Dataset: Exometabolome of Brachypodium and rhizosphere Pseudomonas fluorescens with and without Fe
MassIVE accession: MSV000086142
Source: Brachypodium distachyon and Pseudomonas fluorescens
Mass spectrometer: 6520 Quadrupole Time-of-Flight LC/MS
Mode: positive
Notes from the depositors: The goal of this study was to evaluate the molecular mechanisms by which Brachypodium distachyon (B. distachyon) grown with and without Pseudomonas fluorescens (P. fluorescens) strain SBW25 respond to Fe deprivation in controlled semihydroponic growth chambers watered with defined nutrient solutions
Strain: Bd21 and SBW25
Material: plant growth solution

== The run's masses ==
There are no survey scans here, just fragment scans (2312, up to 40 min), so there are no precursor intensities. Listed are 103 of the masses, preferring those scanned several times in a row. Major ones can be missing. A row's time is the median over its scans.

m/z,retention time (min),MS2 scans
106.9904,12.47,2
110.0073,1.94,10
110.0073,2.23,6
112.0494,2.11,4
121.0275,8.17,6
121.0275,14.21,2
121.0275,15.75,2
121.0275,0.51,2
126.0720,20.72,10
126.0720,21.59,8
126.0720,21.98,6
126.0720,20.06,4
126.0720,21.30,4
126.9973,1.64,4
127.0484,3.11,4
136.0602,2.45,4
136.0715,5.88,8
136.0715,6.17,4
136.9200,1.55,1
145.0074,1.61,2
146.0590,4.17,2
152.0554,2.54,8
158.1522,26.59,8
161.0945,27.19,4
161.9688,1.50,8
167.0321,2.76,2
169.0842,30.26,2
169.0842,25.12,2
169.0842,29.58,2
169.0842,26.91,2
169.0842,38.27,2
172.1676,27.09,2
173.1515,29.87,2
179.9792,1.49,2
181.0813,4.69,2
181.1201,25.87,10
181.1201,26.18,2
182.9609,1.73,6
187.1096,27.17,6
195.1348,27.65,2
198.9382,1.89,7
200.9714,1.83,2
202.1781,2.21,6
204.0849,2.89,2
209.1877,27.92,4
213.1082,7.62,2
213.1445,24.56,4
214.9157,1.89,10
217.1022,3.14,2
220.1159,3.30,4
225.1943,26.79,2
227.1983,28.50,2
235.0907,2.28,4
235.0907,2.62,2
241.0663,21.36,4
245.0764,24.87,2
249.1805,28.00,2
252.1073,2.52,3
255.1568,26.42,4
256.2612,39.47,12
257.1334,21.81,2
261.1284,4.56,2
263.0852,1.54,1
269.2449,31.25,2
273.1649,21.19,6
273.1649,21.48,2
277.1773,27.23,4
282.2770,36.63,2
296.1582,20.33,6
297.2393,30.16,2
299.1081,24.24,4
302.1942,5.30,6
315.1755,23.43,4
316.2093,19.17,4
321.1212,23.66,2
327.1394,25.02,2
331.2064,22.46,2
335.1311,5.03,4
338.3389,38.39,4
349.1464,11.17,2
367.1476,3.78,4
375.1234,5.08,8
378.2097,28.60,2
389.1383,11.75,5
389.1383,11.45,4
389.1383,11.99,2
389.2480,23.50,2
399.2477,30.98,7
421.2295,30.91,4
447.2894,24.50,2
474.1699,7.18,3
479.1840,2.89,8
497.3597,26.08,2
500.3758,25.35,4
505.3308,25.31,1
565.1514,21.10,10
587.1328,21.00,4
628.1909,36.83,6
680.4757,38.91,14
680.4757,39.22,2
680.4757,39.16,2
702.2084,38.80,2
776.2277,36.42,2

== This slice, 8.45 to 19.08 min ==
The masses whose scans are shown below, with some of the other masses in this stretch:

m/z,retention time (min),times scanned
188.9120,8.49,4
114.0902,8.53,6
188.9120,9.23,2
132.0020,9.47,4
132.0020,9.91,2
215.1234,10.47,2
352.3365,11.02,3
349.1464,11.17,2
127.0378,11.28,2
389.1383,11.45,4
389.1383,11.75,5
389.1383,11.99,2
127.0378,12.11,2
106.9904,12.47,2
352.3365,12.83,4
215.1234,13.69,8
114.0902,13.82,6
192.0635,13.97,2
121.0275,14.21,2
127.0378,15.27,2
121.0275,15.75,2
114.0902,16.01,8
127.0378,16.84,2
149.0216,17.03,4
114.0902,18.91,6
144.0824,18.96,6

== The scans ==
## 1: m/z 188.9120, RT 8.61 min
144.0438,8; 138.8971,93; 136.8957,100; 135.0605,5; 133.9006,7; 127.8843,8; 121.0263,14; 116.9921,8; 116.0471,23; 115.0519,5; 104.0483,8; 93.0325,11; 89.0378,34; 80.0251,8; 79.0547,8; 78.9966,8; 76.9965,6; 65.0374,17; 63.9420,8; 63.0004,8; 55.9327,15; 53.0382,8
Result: Likely inorganic or metal-containing ion. A better scan would help confirm this. Confidence 0.78.

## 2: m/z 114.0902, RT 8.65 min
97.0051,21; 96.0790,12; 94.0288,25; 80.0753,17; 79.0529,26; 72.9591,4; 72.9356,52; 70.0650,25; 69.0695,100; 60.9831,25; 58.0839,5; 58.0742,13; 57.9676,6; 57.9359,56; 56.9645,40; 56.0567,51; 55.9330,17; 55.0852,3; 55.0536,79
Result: Composition C6H12NO+; not identified further. Some main peaks are unassigned, so the spectrum may be mixed.

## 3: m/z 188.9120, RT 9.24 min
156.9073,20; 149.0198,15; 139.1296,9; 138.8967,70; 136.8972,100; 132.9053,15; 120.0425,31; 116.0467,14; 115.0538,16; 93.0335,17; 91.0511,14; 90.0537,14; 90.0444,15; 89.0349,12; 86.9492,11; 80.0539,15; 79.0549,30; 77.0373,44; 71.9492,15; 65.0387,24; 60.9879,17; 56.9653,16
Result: Likely inorganic or metal-containing ion. A better scan would help confirm this. Confidence 0.77.

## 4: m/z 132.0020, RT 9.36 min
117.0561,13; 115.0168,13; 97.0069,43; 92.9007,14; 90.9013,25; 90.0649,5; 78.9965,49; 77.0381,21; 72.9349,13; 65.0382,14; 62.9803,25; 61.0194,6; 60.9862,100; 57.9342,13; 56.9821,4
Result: No confident formula. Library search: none.

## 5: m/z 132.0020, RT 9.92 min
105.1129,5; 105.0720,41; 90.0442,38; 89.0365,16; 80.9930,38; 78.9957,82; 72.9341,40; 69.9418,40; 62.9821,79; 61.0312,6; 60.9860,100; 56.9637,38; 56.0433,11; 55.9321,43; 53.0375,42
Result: No confident formula. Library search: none.

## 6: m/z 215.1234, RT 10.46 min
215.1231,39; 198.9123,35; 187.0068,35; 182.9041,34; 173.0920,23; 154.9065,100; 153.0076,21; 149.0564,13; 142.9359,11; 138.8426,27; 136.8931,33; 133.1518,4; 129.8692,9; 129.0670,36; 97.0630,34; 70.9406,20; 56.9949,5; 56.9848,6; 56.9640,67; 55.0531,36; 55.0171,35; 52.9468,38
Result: No confident formula. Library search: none.

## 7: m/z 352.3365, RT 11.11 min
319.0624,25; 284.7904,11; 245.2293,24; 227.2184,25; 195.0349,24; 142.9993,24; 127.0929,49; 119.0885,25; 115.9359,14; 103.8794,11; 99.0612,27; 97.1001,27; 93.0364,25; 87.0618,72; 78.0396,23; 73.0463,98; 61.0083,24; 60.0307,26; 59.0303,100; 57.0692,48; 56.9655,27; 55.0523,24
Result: Small ions: 97.1001 C7H13+, 57.0692 C4H9+. No confident formula. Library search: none.

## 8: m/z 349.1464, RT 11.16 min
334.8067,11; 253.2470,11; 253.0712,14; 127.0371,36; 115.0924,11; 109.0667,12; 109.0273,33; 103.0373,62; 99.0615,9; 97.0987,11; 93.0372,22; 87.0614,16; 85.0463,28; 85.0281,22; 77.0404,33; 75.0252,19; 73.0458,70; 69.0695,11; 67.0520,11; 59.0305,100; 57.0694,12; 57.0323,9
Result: Tentative composition C15H25O9+. A better scan would help confirm this. Some main peaks are unassigned, so the spectrum may be mixed.

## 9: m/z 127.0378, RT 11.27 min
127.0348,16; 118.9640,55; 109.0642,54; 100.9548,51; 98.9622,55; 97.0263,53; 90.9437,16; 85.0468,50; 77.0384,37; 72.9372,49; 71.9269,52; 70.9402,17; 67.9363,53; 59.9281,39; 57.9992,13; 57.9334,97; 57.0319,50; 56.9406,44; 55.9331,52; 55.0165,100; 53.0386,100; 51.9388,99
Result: Composition C6H7O3+; not identified further. Some main peaks are unassigned, so the spectrum may be mixed.

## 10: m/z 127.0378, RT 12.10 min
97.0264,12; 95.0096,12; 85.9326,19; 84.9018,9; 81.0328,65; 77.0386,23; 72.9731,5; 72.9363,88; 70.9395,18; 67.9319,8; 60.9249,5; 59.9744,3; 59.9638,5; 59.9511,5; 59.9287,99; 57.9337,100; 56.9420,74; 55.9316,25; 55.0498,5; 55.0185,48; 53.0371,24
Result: Tentative composition C6H7O3+. Some main peaks are unassigned, so the spectrum may be mixed.

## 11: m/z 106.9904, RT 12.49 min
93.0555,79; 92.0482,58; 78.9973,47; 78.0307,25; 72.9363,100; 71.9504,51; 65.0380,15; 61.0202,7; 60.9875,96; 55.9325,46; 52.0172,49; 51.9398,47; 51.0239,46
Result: No confident formula. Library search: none.

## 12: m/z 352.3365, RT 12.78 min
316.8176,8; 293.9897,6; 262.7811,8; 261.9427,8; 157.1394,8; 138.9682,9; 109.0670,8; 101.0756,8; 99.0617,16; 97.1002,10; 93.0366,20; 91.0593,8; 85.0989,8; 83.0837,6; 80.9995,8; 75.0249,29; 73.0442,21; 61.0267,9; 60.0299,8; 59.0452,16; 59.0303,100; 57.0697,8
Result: Small ions: 97.1002 C7H13+, 57.0697 C4H9+. No confident formula. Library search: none.

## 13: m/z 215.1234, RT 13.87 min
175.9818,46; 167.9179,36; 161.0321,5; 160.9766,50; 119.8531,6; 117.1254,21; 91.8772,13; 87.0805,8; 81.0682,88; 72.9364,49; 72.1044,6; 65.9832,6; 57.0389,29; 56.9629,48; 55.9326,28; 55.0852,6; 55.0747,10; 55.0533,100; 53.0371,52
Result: Small ions: 117.1254 C7H17O+. No confident formula. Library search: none.

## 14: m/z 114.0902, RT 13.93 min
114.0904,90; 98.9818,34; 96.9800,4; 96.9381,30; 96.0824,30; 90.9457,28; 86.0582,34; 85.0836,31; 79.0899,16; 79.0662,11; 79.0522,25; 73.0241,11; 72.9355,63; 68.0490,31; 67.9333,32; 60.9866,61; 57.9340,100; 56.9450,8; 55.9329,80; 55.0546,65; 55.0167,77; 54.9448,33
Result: C6H12NO+; most likely C6H11NO as [M+H]+. No structure assigned. Some main peaks are unassigned, so the spectrum may be mixed.

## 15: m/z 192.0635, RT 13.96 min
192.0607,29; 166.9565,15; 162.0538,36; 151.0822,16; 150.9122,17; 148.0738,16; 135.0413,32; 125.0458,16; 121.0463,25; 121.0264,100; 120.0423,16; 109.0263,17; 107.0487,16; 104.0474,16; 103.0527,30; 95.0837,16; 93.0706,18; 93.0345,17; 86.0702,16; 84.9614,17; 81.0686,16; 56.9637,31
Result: Composition C10H10NO3+; not identified further. A better scan would help confirm this.

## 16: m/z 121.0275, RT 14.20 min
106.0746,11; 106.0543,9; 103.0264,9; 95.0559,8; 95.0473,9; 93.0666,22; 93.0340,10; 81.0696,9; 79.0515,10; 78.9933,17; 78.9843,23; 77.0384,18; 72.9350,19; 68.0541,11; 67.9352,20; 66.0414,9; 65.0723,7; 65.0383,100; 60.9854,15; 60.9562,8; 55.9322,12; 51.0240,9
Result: C7H5O2+; most likely C7H4O2 as [M+H]+. No structure assigned. Some main peaks are unassigned, so the spectrum may be mixed.

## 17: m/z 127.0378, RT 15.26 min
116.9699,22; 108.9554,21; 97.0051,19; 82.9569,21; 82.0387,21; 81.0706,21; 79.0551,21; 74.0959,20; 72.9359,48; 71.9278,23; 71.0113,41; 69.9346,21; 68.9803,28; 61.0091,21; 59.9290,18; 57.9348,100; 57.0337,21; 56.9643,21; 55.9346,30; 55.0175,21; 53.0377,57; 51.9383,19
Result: Tentative composition C6H7O3+. Some main peaks are unassigned, so the spectrum may be mixed.

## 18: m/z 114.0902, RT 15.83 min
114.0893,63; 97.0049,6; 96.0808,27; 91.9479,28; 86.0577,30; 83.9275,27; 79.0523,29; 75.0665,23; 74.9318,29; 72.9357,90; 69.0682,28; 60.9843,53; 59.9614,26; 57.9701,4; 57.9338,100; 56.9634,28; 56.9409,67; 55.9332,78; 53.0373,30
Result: Likely inorganic or metal-containing ion. Confidence 0.80.

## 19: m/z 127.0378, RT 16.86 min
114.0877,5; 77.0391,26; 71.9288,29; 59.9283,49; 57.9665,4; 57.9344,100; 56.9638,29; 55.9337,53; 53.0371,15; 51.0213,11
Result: Likely inorganic or metal-containing ion. Confidence 0.80.

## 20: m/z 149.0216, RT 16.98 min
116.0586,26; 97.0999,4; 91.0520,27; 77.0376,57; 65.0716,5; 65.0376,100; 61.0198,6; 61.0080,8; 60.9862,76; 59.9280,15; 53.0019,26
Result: Composition C8H5O3+; not identified further. Confidence 0.91.
Peak assignments:
  77.0376 = C6H5+ (loss of C2O3)
  65.0376 = C5H5+ (loss of C3O3)
  53.0019 = C3HO+ (loss of C5H4O2)

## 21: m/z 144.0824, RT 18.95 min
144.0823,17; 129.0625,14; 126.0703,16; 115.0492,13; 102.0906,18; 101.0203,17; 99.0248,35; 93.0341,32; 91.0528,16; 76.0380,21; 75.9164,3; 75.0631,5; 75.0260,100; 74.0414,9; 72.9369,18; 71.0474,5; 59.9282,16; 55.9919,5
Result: Tentative composition C7H14NS+.

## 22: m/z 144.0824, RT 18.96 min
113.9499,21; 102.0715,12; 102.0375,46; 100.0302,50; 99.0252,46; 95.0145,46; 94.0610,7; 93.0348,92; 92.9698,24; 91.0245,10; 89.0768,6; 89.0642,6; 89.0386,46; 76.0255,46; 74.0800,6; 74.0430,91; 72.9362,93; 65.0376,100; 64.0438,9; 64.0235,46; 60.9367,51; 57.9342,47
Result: Mass differences fit C2H2O to 102.0715, C2H7N to 99.0252. Small ions: 89.0386 C7H5+. No confident formula. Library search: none.

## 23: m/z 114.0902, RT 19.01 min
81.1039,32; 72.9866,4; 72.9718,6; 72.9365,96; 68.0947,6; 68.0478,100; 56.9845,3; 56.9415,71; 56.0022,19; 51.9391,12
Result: Tentative composition C6H12NO+. Some main peaks are unassigned, so the spectrum may be mixed.

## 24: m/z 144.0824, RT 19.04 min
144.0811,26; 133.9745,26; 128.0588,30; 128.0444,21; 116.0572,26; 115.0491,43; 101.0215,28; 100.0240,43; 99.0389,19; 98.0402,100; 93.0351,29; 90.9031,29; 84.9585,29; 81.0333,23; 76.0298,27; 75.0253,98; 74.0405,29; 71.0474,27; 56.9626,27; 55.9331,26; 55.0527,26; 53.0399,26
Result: Mass differences fit C2H6O to 98.0402. No confident formula. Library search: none.

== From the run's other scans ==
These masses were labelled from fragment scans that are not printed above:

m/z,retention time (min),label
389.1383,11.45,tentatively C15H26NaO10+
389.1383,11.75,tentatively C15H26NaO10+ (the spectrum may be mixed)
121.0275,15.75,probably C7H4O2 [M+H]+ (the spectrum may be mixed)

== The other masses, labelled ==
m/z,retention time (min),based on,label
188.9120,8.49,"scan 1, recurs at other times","probably an inorganic or metal-containing ion (perhaps background, or a peak's tail)"
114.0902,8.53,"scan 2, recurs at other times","probably C6H12NO+ (the spectrum may be mixed) (perhaps background, or a peak's tail)"
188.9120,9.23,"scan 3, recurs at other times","probably an inorganic or metal-containing ion (perhaps background, or a peak's tail)"
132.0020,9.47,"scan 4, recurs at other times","unlabelled (perhaps background, or a peak's tail)"
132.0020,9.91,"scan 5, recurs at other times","unlabelled (perhaps background, or a peak's tail)"
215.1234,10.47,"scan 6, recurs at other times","unlabelled (perhaps background, or a peak's tail)"
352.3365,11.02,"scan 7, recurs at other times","unlabelled (perhaps background, or a peak's tail)"
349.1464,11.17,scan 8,tentatively C15H25O9+ (the spectrum may be mixed)
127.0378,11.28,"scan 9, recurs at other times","probably C6H7O3+ (the spectrum may be mixed) (perhaps background, or a peak's tail)"
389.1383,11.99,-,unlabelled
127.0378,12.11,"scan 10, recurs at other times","tentatively C6H7O3+ (the spectrum may be mixed) (perhaps background, or a peak's tail)"
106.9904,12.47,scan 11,unlabelled
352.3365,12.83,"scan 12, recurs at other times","unlabelled (perhaps background, or a peak's tail)"
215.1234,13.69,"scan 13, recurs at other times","unlabelled (perhaps background, or a peak's tail)"
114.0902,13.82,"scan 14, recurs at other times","probably C6H11NO [M+H]+ (the spectrum may be mixed) (perhaps background, or a peak's tail)"
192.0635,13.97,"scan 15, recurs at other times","probably C10H10NO3+ (perhaps background, or a peak's tail)"
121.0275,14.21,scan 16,probably C7H4O2 [M+H]+ (the spectrum may be mixed)
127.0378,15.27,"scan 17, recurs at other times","tentatively C6H7O3+ (the spectrum may be mixed) (perhaps background, or a peak's tail)"
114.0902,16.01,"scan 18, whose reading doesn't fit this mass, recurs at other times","unlabelled (perhaps background, or a peak's tail)"
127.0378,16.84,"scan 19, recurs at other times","probably an inorganic or metal-containing ion (perhaps background, or a peak's tail)"
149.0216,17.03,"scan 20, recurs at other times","C8H5O3+ (perhaps background, or a peak's tail)"
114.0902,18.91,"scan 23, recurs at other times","tentatively C6H12NO+ (the spectrum may be mixed) (perhaps background, or a peak's tail)"
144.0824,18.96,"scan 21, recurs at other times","tentatively C7H14NS+ (perhaps background, or a peak's tail)"